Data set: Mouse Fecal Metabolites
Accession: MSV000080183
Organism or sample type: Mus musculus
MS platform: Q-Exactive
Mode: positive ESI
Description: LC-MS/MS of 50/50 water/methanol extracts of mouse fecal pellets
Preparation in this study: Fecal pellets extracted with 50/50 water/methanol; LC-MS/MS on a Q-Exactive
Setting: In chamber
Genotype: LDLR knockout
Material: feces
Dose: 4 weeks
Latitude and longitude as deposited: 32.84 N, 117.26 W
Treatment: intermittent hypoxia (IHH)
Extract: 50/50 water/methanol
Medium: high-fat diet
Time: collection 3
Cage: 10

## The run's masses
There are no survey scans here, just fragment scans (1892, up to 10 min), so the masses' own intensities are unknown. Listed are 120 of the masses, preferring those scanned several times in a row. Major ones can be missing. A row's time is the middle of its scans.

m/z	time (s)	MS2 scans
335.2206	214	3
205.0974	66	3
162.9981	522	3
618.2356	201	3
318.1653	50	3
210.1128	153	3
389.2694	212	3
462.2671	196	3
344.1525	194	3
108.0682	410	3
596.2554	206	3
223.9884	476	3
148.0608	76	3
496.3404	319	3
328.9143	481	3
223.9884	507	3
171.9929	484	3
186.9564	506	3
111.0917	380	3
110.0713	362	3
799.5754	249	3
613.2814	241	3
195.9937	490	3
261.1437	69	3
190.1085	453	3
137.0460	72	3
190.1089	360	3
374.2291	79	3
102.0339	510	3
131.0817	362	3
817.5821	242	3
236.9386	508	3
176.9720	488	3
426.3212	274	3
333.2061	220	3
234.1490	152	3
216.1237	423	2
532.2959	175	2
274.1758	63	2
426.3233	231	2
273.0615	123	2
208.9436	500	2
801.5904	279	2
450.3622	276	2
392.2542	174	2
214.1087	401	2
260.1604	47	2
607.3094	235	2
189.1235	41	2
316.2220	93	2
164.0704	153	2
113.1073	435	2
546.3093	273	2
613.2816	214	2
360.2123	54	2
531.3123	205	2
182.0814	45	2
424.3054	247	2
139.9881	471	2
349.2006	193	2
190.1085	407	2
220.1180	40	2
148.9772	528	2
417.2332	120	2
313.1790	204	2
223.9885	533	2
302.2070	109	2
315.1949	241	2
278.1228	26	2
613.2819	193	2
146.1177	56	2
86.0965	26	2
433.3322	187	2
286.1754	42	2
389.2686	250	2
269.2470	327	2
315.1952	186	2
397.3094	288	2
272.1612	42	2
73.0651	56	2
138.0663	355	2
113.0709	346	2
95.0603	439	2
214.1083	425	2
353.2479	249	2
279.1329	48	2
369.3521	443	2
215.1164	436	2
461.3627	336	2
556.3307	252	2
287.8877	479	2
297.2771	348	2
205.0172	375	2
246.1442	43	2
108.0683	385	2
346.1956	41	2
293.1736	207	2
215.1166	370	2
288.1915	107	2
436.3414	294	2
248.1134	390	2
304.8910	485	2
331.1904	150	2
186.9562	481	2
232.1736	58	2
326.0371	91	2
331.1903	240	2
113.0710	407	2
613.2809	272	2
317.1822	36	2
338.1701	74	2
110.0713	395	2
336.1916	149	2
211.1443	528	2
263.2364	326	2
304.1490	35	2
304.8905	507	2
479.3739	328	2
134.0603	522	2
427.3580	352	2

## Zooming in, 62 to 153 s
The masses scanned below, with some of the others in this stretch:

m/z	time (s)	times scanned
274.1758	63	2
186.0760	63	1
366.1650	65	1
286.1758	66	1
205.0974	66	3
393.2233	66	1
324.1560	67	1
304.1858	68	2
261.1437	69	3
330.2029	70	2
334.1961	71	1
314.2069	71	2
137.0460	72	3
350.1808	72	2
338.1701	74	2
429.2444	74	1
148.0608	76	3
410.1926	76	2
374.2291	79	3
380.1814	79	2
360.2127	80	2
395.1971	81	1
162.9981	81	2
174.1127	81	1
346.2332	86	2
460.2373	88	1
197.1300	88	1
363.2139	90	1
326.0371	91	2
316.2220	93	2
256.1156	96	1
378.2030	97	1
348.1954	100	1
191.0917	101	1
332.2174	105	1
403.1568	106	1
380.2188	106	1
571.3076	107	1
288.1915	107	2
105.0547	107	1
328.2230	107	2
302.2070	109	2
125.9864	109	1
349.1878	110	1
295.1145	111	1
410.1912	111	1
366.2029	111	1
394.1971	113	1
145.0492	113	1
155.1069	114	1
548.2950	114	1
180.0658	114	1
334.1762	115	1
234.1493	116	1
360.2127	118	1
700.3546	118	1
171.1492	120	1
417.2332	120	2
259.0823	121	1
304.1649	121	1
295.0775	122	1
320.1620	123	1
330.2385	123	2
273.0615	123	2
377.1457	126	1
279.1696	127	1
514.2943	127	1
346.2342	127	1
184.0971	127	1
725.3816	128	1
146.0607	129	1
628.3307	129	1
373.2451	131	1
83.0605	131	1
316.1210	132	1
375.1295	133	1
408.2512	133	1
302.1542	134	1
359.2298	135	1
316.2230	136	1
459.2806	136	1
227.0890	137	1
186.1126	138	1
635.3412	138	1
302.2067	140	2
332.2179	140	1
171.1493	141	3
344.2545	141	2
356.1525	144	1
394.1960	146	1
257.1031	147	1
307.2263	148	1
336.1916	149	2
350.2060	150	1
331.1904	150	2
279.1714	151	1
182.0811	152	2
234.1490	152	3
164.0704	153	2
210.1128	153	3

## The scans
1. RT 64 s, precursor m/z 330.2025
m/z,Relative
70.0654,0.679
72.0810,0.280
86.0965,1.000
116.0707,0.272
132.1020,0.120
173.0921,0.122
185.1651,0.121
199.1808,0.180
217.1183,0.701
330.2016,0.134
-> Likely formula C15H27N3O5 ([M+H]+, ion C15H28N3O5+).
Annotated peaks:
70.0654 C4H8N+
72.0810 C4H10N+
86.0965 C5H12N+
116.0707 C5H10NO2+
132.1020 C6H14NO2+
173.0921 C7H13N2O3+
185.1651 C10H21N2O+
199.1808 C11H23N2O+
217.1183 C9H17N2O4+
330.2016 C15H28N3O5+ (precursor)

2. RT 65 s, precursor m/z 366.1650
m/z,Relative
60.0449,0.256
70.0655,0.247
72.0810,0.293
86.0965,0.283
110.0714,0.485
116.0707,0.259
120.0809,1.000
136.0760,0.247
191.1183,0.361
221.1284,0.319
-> Tentatively Ala-Phe-Glu, CC(N)C(=O)NC(Cc1ccccc1)C(=O)NC(CCC(=O)O)C(=O)O or a related isomer (C17H23N3O6, [M+H]+).
Annotated peaks:
60.0449 C2H6NO+
70.0655 C4H8N+
72.0810 C4H10N+
86.0965 C5H12N+
110.0714 C5H8N3+
116.0707 C5H10NO2+
120.0809 C8H10N+
136.0760 C8H10NO+
191.1183 C11H15N2O+
221.1284 C12H17N2O2+
Chance of each structure for C17H23N3O6 [M+H]+:
Ala-Phe-Glu, CC(N)C(=O)NC(Cc1ccccc1)C(=O)NC(CCC(=O)O)C(=O)O (0.14)
not listed (0.86)

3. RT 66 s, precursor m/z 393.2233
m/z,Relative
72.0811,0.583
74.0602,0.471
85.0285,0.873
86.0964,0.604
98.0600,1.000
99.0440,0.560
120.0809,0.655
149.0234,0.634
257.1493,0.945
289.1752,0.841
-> Likely formula C17H32N2O8 ([M+H]+, ion C17H33N2O8+). This scan alone may not settle the call.
Annotated peaks:
72.0811 C4H10N+
74.0602 C3H8NO+
85.0285 C4H5O2+
86.0964 C5H12N+
98.0600 C5H8NO+
99.0440 C5H7O2+
120.0809 C8H10N+
149.0234 C8H5O3+
257.1493 C12H21N2O4+
289.1752 C13H25N2O5+

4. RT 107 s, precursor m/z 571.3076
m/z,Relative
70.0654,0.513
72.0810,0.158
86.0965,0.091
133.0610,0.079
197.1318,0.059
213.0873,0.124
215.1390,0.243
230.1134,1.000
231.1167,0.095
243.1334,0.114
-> Tentative composition C25H43N6O9+. This ion alone may not settle the call.
Annotated peaks:
70.0654 C4H8N+
72.0810 C4H10N+
86.0965 C5H12N+
133.0610 C4H9N2O3+
197.1318 C15H17+
215.1390 C10H19N2O3+
230.1134 C9H16N3O4+
243.1334 C11H19N2O4+

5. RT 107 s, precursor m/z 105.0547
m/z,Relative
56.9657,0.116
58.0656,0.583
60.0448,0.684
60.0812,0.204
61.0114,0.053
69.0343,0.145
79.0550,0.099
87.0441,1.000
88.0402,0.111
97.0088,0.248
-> Likely formula C4H8O3 ([M+H]+, ion C4H9O3+).

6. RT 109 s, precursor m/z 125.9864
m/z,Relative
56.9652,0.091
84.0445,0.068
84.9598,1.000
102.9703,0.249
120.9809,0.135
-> Probably not a sample metabolite as such: calcium adduct ion, CaC3H4NO2+.

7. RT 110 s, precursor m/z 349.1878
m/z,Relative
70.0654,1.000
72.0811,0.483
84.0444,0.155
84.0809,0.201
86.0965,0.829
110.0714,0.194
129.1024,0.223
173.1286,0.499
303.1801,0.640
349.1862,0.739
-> Tentative composition C17H25N4O4+. This ion alone may not settle the call.
Annotated peaks:
70.0654 C4H8N+
72.0811 C4H10N+
84.0444 C4H6NO+
84.0809 C5H10N+
86.0965 C5H12N+
110.0714 C5H8N3+
129.1024 C6H13N2O+
173.1286 C8H17N2O2+
303.1801 C16H23N4O2+ (CH2O2 lost)
349.1862 C17H25N4O4+ (precursor)

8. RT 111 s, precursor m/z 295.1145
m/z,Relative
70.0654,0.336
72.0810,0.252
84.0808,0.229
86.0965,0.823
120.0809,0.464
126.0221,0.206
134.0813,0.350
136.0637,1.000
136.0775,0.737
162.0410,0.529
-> Tentative composition C11H15N6O4+.
Annotated peaks:
70.0654 C4H8N+
72.0810 C4H10N+
84.0808 C5H10N+
86.0965 C5H12N+
120.0809 C8H10N+
134.0813 C5H12NO3+
136.0637 C7H8N2O+•
162.0410 C6H4N5O+

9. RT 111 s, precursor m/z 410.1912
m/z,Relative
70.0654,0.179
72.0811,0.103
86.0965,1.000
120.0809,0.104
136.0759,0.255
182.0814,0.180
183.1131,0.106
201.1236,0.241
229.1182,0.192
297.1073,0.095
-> Tentatively Ile-Asp-Tyr, CCC(C)C(N)C(=O)NC(CC(=O)O)C(=O)NC(Cc1ccc(O)cc1)C(=O)O or a related isomer (C19H27N3O7, [M+H]+). Likely class: Polypeptides.
Annotated peaks:
70.0654 C4H8N+
72.0811 C4H10N+
86.0965 C5H12N+
120.0809 C8H10N+
136.0759 C8H10NO+
182.0814 C9H12NO3+
183.1131 C9H15N2O2+
201.1236 C9H17N2O3+
229.1182 C10H17N2O4+
297.1073 C13H17N2O6+
Chance of each structure for C19H27N3O7 [M+H]+:
Ile-Asp-Tyr, CCC(C)C(N)C(=O)NC(CC(=O)O)C(=O)NC(Cc1ccc(O)cc1)C(=O)O (0.37)
Leu-Asp-Tyr, CC(C)CC(N)C(=O)NC(CC(=O)O)C(=O)NC(Cc1ccc(O)cc1)C(=O)O (0.08)
not listed (0.55)

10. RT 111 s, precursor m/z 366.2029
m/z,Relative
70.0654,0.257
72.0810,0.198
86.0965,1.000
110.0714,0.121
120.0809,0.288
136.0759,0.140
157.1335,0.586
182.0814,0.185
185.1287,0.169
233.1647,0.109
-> Likely formula C18H27N3O5 ([M+H]+, ion C18H28N3O5+). Likely class: Polypeptides.
Annotated peaks:
70.0654 C4H8N+
72.0810 C4H10N+
86.0965 C5H12N+
110.0714 C5H8N3+
120.0809 C8H10N+
136.0759 C8H10NO+
157.1335 C8H17N2O+
182.0814 C9H12NO3+
185.1287 C9H17N2O2+
233.1647 C14H21N2O+
Chance of each structure for C18H27N3O5 [M+H]+:
Ile-Ala-Tyr, CCC(C)C(N)C(=O)NC(C)C(=O)NC(Cc1ccc(O)cc1)C(=O)O (0.17)
Ala-Ile-Tyr, CCC(C)C(NC(=O)C(C)N)C(=O)NC(Cc1ccc(O)cc1)C(=O)O (0.10)
Leu-Ala-Tyr, CC(C)CC(N)C(=O)NC(C)C(=O)NC(Cc1ccc(O)cc1)C(=O)O (0.06)
not listed (0.67)

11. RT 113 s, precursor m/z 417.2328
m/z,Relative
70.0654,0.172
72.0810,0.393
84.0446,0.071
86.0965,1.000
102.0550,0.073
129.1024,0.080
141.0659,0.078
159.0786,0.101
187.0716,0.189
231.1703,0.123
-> Likely formula C18H32N4O7 ([M+H]+, ion C18H33N4O7+). This scan alone may not settle the call.
Annotated peaks:
70.0654 C4H8N+
72.0810 C4H10N+
84.0446 C4H6NO+
86.0965 C5H12N+
102.0550 C4H8NO2+
129.1024 C6H13N2O+
141.0659 C6H9N2O2+
159.0786 C9H9N3+•
187.0716 C7H11N2O4+
231.1703 C11H23N2O3+

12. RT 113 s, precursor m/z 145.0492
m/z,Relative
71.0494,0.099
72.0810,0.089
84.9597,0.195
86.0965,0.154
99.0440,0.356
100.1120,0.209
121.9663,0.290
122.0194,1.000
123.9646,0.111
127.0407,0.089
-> Neutral losses: CH2O2 to 99.0440.

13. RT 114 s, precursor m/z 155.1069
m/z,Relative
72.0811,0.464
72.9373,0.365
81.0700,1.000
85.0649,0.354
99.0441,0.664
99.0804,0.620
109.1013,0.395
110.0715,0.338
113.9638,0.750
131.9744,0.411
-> Neutral losses: CH2O2 to 109.1013, C4H8 to 99.0441. Low-mass fragments fit 109.1013 C8H13+, 81.0700 C6H9+.

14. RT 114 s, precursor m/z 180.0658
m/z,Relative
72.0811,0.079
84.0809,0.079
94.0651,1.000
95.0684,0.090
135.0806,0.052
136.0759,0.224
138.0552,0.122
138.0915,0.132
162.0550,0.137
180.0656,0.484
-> [M+H]+ of C9H9NO3, probably 4-Acetamidobenzoic acid, CC(=O)Nc1ccc(C(=O)O)cc1. Likely class: Benzene and substituted derivatives.
Annotated peaks:
94.0651 C6H8N+ (C3H2O3 lost)
136.0759 C8H10NO+ (CO2 lost)
138.0552 C7H8NO2+ (C2H2O lost)
162.0550 C9H8NO2+ (H2O lost)
180.0656 C9H10NO3+ (precursor)
Chance of each structure for C9H9NO3 [M+H]+:
4-Acetamidobenzoic acid, CC(=O)Nc1ccc(C(=O)O)cc1 (0.88)
not listed (0.12)

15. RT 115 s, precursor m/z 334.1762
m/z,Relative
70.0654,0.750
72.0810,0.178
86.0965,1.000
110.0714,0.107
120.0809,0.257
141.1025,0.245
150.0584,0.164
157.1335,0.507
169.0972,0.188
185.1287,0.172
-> Tentative composition C17H24N3O4+.
Annotated peaks:
70.0654 C4H8N+
72.0810 C4H10N+
86.0965 C5H12N+
110.0714 C5H8N3+
120.0809 C8H10N+
141.1025 C7H13N2O+
157.1335 C8H17N2O+
169.0972 C8H13N2O2+
185.1287 C9H17N2O2+

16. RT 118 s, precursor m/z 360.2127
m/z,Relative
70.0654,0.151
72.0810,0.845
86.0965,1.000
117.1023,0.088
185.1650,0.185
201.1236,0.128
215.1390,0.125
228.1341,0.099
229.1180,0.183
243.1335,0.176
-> Likely formula C16H29N3O6 ([M+H]+, ion C16H30N3O6+).
Annotated peaks:
70.0654 C4H8N+
72.0810 C4H10N+
86.0965 C5H12N+
117.1023 C5H13N2O+
185.1650 C10H21N2O+
201.1236 C9H17N2O3+
215.1390 C10H19N2O3+
228.1341 C10H18N3O3+
229.1180 C10H17N2O4+
243.1335 C11H19N2O4+
Chance of each structure for C16H29N3O6 [M+H]+:
Val-Glu-Ile, CCC(C)C(NC(=O)C(CCC(=O)O)NC(=O)C(N)C(C)C)C(=O)O (0.07)
Glu-Val-Ile, CCC(C)C(NC(=O)C(NC(=O)C(N)CCC(=O)O)C(C)C)C(=O)O (0.03)
not listed (0.90)

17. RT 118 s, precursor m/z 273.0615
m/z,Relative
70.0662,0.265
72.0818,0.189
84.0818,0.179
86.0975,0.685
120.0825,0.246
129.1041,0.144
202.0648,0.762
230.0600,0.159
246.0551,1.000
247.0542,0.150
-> Low-mass fragments fit 72.0818 C4H10N+, 70.0662 C4H8N+.

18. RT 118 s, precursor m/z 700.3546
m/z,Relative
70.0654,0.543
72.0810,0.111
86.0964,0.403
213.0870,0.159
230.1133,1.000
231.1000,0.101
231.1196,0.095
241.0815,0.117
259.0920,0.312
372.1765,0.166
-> Likely formula C30H49N7O12 ([M+H]+, ion C30H50N7O12+). Likely class: Carboxylic acids and derivatives. This scan alone may not settle the call.
Annotated peaks:
70.0654 C4H8N+
72.0810 C4H10N+
86.0964 C5H12N+
230.1133 C9H16N3O4+
231.1000 C10H11N6O+
241.0815 C10H13N2O5+
259.0920 C10H15N2O6+
Chance of each structure for C30H49N7O12 [M+H]+:
CCC(C)C(NC(=O)C(CCC(=O)O)NC(=O)C(N)CCC(=O)O)C(=O)NC(C(=O)N1CCCC1C(=O)NC(CC(N)=O)C(=O)O)C(C)C (0.43)
not listed (0.57)

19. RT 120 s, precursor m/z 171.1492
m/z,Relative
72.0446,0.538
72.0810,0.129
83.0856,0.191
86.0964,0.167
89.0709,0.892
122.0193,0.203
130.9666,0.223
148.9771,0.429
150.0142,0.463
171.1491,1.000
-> [M+H]+ of C9H18N2O; best candidate, uncertain: 3-Cyclohexyl-1,1-dimethylurea, CN(C)C(=O)NC1CCCCC1.
Annotated peaks:
72.0446 C3H6NO+ (C6H13N lost)
72.0810 C4H10N+ (C5H9NO lost)
83.0856 C6H11+ (C3H8N2O lost)
86.0964 C5H12N+ (C4H7NO lost)
89.0709 C3H9N2O+ (C6H10 lost)
171.1491 C9H19N2O+ (precursor)
Chance of each structure for C9H18N2O [M+H]+:
3-Cyclohexyl-1,1-dimethylurea, CN(C)C(=O)NC1CCCCC1 (0.61)
not listed (0.39)

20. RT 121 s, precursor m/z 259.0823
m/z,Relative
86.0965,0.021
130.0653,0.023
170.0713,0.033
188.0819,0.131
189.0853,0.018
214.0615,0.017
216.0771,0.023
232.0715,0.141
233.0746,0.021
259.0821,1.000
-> Likely formula C12H10N4O3 ([M+H]+, ion C12H11N4O3+). Likely class: Pteridines and derivatives.
Annotated peaks:
130.0653 C9H8N+
170.0713 C10H8N3+ (C2H3NO3 lost)
188.0819 C10H10N3O+ (C2HNO2 lost)
214.0615 C11H8N3O2+ (CH3NO lost)
216.0771 C11H10N3O2+ (HNCO lost)
232.0715 C11H10N3O3+ (HCN lost)
259.0821 C12H11N4O3+ (precursor)
Chance of each structure for C12H10N4O3 [M+H]+:
11-hydroxylumichrome, Cc1cc2nc3[nH]c(=O)[nH]c(=O)c3nc2cc1CO (0.17)
8-methoxy-7-methyl-1H-benzo[g]pteridine-2,4-dione, COc1cc2nc3[nH]c(=O)[nH]c(=O)c3nc2cc1C (0.04)
8-(hydroxymethyl)-7-methyl-1H-benzo[g]pteridine-2,4-dione, Cc1cc2nc3c(=O)[nH]c(=O)nc-3[nH]c2cc1CO (in silico) (0.03)
not listed (0.76)

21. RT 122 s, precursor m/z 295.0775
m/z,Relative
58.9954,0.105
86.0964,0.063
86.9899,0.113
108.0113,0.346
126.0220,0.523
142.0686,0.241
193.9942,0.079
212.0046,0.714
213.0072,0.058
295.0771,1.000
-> Likely formula C10H18N2O4S2 ([M+H]+, ion C10H19N2O4S2+). Likely class: Carboxylic acids and derivatives.
Annotated peaks:
58.9954 C2H3S+
86.0964 C5H12N+
86.9899 C3H3OS+
108.0113 C2H6NO2S+
126.0220 C2H8NO3S+
142.0686 C7H12NS+
193.9942 C5H8NO3S2+
212.0046 C5H10NO4S2+ (C5H9N lost)
295.0771 C10H19N2O4S2+ (precursor)
Chance of each structure for C10H18N2O4S2 [M+H]+:
CCC(C)C1=NC(C(=O)NCCS(=O)(=O)O)CS1 (0.48)
not listed (0.52)

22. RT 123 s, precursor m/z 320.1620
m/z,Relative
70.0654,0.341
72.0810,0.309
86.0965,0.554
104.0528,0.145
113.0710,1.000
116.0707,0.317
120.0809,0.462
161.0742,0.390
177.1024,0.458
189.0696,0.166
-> Tentative composition C13H26N3O4S+.
Annotated peaks:
70.0654 C4H8N+
72.0810 C4H10N+
86.0965 C5H12N+
104.0528 C4H10NS+
113.0710 C5H9N2O+
116.0707 C5H10NO2+
120.0809 C8H10N+
161.0742 C6H13N2OS+
177.1024 C10H13N2O+
189.0696 C7H13N2O2S+
Chance of each structure for C13H25N3O4S [M+H]+:
Gly-Met-Ile, CCC(C)C(NC(=O)C(CCSC)NC(=O)CN)C(=O)O (0.12)
not listed (0.88)

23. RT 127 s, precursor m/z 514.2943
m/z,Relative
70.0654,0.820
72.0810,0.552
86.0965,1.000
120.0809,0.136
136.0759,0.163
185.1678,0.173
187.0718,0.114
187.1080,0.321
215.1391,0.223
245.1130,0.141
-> Low-mass fragments fit 120.0809 C8H10N+, 86.0965 C5H12N+, 72.0810 C4H10N+, 70.0654 C4H8N+.

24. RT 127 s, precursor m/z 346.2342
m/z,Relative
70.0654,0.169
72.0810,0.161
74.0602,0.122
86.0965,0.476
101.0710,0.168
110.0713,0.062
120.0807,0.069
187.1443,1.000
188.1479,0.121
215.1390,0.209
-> Likely formula C16H31N3O5 ([M+H]+, ion C16H32N3O5+).
Annotated peaks:
70.0654 C4H8N+
72.0810 C4H10N+
74.0602 C3H8NO+
86.0965 C5H12N+
101.0710 C4H9N2O+
110.0713 C5H8N3+
120.0807 C8H10N+
187.1443 C9H19N2O2+
215.1390 C10H19N2O3+
Chance of each structure for C16H31N3O5 [M+H]+:
Thr-Ile-Ile, CCC(C)C(NC(=O)C(NC(=O)C(N)C(C)O)C(C)CC)C(=O)O (0.13)
Thr-Ile-Leu, CCC(C)C(NC(=O)C(N)C(C)O)C(=O)NC(CC(C)C)C(=O)O (0.07)
Thr-Leu-Ile, CCC(C)C(NC(=O)C(CC(C)C)NC(=O)C(N)C(C)O)C(=O)O (0.05)
not listed (0.75)

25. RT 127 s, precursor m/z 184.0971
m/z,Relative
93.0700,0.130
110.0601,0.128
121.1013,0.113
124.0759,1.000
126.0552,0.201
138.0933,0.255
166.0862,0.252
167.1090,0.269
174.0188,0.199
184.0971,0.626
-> Likely formula C9H13NO3 ([M+H]+, ion C9H14NO3+).
Annotated peaks:
93.0700 C7H9+ (C2H5NO3 lost)
110.0601 C6H8NO+ (C3H6O2 lost)
124.0759 C7H10NO+ (C2H4O2 lost)
126.0552 C6H8NO2+ (C3H6O lost)
166.0862 C9H12NO2+ (H2O lost)
184.0971 C9H14NO3+ (precursor)
Chance of each structure for C9H13NO3 [M+H]+:
CC1(C)OC(=O)C2C(=O)NCCC21 (0.07)
O=C(O)CC12CCCN1C(=O)CC2 (in silico) (0.04)
not listed (0.89)

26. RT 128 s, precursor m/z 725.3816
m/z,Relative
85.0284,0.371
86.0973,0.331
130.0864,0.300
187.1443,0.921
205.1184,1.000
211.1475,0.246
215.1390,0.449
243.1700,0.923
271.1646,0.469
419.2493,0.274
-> Low-mass fragments fit 86.0973 C5H12N+, 85.0284 C4H5O2+.

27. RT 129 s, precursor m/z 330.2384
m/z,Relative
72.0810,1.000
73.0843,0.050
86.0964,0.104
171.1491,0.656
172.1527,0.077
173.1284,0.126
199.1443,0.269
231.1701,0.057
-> Likely formula C16H31N3O4 ([M+H]+, ion C16H32N3O4+).
Annotated peaks:
72.0810 C4H10N+
86.0964 C5H12N+
171.1491 C9H19N2O+
173.1284 C8H17N2O2+
199.1443 C10H19N2O2+
231.1701 C11H23N2O3+ (C5H9NO lost)
Chance of each structure for C16H31N3O4 [M+H]+:
Val-Val-Leu, CC(C)CC(NC(=O)C(NC(=O)C(N)C(C)C)C(C)C)C(=O)O (0.29)
Val-Val-Ile, CCC(C)C(NC(=O)C(NC(=O)C(N)C(C)C)C(C)C)C(=O)O (0.18)
not listed (0.53)

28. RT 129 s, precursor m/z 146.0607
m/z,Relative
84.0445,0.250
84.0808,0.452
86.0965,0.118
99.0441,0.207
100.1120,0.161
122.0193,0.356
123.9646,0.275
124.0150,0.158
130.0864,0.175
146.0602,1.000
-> Tentative composition C9H8NO+. Some main peaks are unassigned, so the spectrum may be mixed.

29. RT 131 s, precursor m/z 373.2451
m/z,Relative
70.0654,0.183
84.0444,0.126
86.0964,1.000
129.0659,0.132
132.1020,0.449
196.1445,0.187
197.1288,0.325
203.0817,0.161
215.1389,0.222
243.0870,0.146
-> Likely formula C17H32N4O5 ([M+H]+, ion C17H33N4O5+).
Annotated peaks:
70.0654 C4H8N+
84.0444 C4H6NO+
86.0964 C5H12N+
129.0659 C5H9N2O2+
132.1020 C6H14NO2+
196.1445 C10H18N3O+
197.1288 C10H17N2O2+
203.0817 C11H11N2O2+
215.1389 C10H19N2O3+
Chance of each structure for C17H32N4O5 [M+H]+:
Gln-Ile-Leu, CCC(C)C(NC(=O)C(N)CCC(N)=O)C(=O)NC(CC(C)C)C(=O)O (0.08)
Gln-Leu-Ile, CCC(C)C(NC(=O)C(CC(C)C)NC(=O)C(N)CCC(N)=O)C(=O)O (0.05)
Gln-Leu-Leu, CC(C)CC(NC(=O)C(CC(C)C)NC(=O)C(N)CCC(N)=O)C(=O)O (0.05)
not listed (0.82)

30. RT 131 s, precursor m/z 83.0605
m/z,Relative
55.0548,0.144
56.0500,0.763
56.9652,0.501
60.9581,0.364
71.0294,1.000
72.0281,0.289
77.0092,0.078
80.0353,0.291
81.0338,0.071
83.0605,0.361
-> The ion is C4H7N2+. This scan alone may not settle the call. Some main peaks are unassigned, so the spectrum may be mixed.

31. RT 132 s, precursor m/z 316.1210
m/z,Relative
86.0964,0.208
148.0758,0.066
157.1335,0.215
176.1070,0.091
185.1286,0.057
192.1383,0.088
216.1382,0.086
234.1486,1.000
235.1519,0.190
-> Tentative composition C14H22NO5S+.
Annotated peaks:
86.0964 C5H12N+
148.0758 C9H10NO+
176.1070 C11H14NO+
192.1383 C12H18NO+
216.1382 C14H18NO+
234.1486 C14H20NO2+ (H2O3S lost)

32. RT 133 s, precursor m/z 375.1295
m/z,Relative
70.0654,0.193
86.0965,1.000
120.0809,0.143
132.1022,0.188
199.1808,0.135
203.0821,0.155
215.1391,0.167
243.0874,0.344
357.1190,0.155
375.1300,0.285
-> Neutral losses: H2O to 357.1190, C5H8O4 to 243.0874. Low-mass fragments fit 120.0809 C8H10N+, 86.0965 C5H12N+, 70.0654 C4H8N+. Candidate ion formulas, none certain: C15H24N2O7P+, score 0.25.

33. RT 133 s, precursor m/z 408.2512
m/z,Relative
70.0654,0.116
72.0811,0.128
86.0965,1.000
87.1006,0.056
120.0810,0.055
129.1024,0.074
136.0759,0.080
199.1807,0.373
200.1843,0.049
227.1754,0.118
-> Tentatively Leu-Ile-Tyr, CCC(C)C(NC(=O)C(N)CC(C)C)C(=O)NC(Cc1ccc(O)cc1)C(=O)O or a related isomer (C21H33N3O5, [M+H]+). Likely class: Polypeptides.
Annotated peaks:
70.0654 C4H8N+
72.0811 C4H10N+
86.0965 C5H12N+
120.0810 C8H10N+
129.1024 C6H13N2O+
136.0759 C8H10NO+
199.1807 C11H23N2O+
227.1754 C12H23N2O2+
Chance of each structure for C21H33N3O5 [M+H]+:
Leu-Ile-Tyr, CCC(C)C(NC(=O)C(N)CC(C)C)C(=O)NC(Cc1ccc(O)cc1)C(=O)O (0.05)
Leu-Leu-Tyr, CC(C)CC(N)C(=O)NC(CC(C)C)C(=O)NC(Cc1ccc(O)cc1)C(=O)O (0.05)
Ile-Ile-Tyr, CCC(C)C(N)C(=O)NC(C(=O)NC(Cc1ccc(O)cc1)C(=O)O)C(C)CC (0.03)
Ile-Leu-Tyr, CCC(C)C(N)C(=O)NC(CC(C)C)C(=O)NC(Cc1ccc(O)cc1)C(=O)O (0.03)
not listed (0.84)

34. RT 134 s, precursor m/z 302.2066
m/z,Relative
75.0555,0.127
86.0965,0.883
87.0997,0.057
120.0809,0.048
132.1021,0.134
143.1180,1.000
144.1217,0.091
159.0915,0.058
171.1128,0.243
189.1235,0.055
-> Likely formula C14H27N3O4 ([M+H]+, ion C14H28N3O4+).
Annotated peaks:
75.0555 C2H7N2O+
86.0965 C5H12N+
120.0809 C8H10N+
132.1021 C6H14NO2+
143.1180 C7H15N2O+
159.0915 C10H11N2+
171.1128 C8H15N2O2+
189.1235 C8H17N2O3+
Chance of each structure for C14H27N3O4 [M+H]+:
Gly-Ile-Ile, CCC(C)C(NC(=O)C(NC(=O)CN)C(C)CC)C(=O)O (0.17)
Gly-Leu-Ile, CCC(C)C(NC(=O)C(CC(C)C)NC(=O)CN)C(=O)O (0.05)
Gly-Ile-Leu, CCC(C)C(NC(=O)CN)C(=O)NC(CC(C)C)C(=O)O (0.04)
not listed (0.74)

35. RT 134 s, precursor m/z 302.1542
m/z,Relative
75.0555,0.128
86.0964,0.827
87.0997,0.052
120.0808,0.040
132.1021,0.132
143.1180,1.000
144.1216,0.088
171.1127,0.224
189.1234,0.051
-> Low-mass fragments fit 86.0964 C5H12N+, 75.0555 C2H7N2O+.

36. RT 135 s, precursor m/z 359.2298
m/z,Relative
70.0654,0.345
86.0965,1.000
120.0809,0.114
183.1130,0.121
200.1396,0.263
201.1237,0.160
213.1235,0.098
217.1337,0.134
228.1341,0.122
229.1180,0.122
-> Tentatively Asn-Leu-Ile, CCC(C)C(NC(=O)C(CC(C)C)NC(=O)C(N)CC(N)=O)C(=O)O or a related isomer (C16H30N4O5, [M+H]+). Likely class: Polypeptides.
Annotated peaks:
70.0654 C4H8N+
86.0965 C5H12N+
120.0809 C8H10N+
183.1130 C9H15N2O2+
200.1396 C9H18N3O2+
201.1237 C9H17N2O3+
213.1235 C10H17N2O3+
217.1337 C13H17N2O+
228.1341 C10H18N3O3+
229.1180 C10H17N2O4+

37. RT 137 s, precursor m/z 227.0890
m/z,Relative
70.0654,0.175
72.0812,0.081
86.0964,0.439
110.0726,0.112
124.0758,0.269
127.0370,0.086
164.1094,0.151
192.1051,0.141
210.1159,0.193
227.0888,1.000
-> Low-mass fragments fit 72.0812 C4H10N+, 70.0654 C4H8N+.

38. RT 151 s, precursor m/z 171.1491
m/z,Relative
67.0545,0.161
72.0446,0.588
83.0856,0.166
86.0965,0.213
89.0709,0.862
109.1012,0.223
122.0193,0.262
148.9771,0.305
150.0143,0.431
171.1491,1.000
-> [M+H]+ of C9H18N2O; best candidate, uncertain: 3-Cyclohexyl-1,1-dimethylurea, CN(C)C(=O)NC1CCCCC1.
Annotated peaks:
67.0545 C5H7+
72.0446 C3H6NO+ (C6H13N lost)
83.0856 C6H11+ (C3H8N2O lost)
86.0965 C5H12N+ (C4H7NO lost)
89.0709 C3H9N2O+ (C6H10 lost)
109.1012 C8H13+ (CH6N2O lost)
171.1491 C9H19N2O+ (precursor)
Chance of each structure for C9H18N2O [M+H]+:
3-Cyclohexyl-1,1-dimethylurea, CN(C)C(=O)NC1CCCCC1 (0.61)
not listed (0.39)

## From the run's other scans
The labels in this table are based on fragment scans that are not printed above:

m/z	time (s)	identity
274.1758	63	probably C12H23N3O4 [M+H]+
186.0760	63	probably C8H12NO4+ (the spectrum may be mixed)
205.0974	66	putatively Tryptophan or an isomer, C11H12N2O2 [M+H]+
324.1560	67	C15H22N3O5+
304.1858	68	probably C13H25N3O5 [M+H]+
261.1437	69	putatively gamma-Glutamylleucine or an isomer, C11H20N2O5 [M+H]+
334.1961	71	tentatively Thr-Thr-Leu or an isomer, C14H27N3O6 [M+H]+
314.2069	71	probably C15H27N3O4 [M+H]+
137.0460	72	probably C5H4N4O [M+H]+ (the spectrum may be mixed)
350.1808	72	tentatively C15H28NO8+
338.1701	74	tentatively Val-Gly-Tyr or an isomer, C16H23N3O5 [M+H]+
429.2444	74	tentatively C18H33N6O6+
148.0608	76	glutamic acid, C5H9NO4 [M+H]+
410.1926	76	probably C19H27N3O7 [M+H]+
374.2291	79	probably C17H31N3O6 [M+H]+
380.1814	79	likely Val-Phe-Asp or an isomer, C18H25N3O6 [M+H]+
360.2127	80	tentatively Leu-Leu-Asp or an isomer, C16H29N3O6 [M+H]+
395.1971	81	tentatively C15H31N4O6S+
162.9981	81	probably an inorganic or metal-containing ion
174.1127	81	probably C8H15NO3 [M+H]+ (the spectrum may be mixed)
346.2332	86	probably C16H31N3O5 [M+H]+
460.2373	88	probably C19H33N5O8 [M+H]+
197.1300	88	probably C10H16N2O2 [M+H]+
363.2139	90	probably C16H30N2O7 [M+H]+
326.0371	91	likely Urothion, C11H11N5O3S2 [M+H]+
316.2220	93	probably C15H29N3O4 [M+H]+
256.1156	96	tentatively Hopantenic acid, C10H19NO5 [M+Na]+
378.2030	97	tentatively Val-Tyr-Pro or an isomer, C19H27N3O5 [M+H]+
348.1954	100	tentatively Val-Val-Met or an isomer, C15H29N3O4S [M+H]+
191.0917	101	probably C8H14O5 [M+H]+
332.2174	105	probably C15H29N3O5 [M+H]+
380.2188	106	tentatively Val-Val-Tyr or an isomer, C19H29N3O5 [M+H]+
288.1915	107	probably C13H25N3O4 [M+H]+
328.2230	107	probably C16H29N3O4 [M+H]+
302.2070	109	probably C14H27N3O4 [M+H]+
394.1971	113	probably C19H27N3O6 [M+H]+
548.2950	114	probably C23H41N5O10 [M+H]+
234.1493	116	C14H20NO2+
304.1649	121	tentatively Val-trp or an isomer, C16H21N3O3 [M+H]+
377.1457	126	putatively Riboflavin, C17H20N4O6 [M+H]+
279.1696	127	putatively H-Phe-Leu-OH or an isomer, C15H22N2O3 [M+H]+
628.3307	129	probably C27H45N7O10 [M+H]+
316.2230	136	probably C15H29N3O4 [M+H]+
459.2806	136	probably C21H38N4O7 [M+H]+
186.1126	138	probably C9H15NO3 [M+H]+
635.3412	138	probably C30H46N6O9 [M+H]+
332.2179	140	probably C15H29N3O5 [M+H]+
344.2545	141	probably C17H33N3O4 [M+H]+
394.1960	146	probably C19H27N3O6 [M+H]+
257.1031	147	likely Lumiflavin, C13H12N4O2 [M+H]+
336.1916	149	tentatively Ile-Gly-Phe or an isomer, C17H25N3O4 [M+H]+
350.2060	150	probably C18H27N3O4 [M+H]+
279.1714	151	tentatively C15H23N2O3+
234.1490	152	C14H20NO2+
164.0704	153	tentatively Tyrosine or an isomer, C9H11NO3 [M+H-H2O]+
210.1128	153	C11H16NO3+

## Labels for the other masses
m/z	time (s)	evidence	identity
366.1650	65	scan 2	tentatively Ala-Phe-Glu or an isomer, C17H23N3O6 [M+H]+
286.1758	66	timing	probably [M+H-H2O]+ of the molecule that gives 304.1858 (C13H25N3O5)
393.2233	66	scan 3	probably C17H32N2O8 [M+H]+
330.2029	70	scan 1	probably C15H27N3O5 [M+H]+
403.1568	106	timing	probably [2M+Na]+ of the molecule that gives 191.0917 (C8H14O5)
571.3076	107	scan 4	tentatively C25H43N6O9+
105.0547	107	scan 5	probably C4H8O3 [M+H]+
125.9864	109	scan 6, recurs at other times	probably a calcium adduct ion (perhaps background, or a peak's tail)
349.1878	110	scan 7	tentatively C17H25N4O4+
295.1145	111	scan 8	tentatively C11H15N6O4+
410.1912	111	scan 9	tentatively Ile-Asp-Tyr or an isomer, C19H27N3O7 [M+H]+
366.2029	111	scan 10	probably C18H27N3O5 [M+H]+
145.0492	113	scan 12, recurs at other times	unassigned (perhaps background, or a peak's tail)
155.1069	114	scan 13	unassigned
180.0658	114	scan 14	likely 4-Acetamidobenzoic acid, C9H9NO3 [M+H]+
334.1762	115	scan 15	tentatively C17H24N3O4+
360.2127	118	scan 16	probably C16H29N3O6 [M+H]+
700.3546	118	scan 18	probably C30H49N7O12 [M+H]+
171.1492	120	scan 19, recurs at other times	tentatively 3-Cyclohexyl-1,1-dimethylurea, C9H18N2O [M+H]+ (perhaps background, or a peak's tail)
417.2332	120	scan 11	probably C18H32N4O7 [M+H]+
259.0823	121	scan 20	probably C12H10N4O3 [M+H]+
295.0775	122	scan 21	probably C10H18N2O4S2 [M+H]+
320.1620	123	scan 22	tentatively C13H26N3O4S+
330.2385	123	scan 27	probably C16H31N3O4 [M+H]+
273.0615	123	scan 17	unassigned
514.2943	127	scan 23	unassigned
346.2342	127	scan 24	probably C16H31N3O5 [M+H]+
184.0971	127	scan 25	probably C9H13NO3 [M+H]+
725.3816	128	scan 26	unassigned
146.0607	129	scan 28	tentatively C9H8NO+ (the spectrum may be mixed)
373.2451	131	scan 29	probably C17H32N4O5 [M+H]+
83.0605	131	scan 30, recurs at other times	probably C4H7N2+ (the spectrum may be mixed) (perhaps background, or a peak's tail)
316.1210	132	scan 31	tentatively C14H22NO5S+
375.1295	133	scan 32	unassigned
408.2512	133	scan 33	tentatively Leu-Ile-Tyr or an isomer, C21H33N3O5 [M+H]+
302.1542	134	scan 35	unassigned
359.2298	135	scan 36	tentatively Asn-Leu-Ile or an isomer, C16H30N4O5 [M+H]+
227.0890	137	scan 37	unassigned
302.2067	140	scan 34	probably C14H27N3O4 [M+H]+
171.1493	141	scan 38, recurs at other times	tentatively 3-Cyclohexyl-1,1-dimethylurea, C9H18N2O [M+H]+ (perhaps background, or a peak's tail)
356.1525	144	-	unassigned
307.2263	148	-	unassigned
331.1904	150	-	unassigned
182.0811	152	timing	probably [M+H]+ of the molecule that gives 164.0704 (tentatively Tyrosine or an isomer)

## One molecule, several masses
- At 68 s, 2 masses probably come from one molecule, C13H25N3O5: 304.1858 [M+H]+ and 286.1758 [M+H-H2O]+.
- At 101 s, 2 masses probably come from one molecule, C8H14O5: 191.0917 [M+H]+ and 403.1568 [2M+Na]+.
- At 153 s, 2 masses probably come from one molecule, tentatively Tyrosine or an isomer (C9H11NO3): 164.0704 [M+H-H2O]+ and 182.0811 [M+H]+.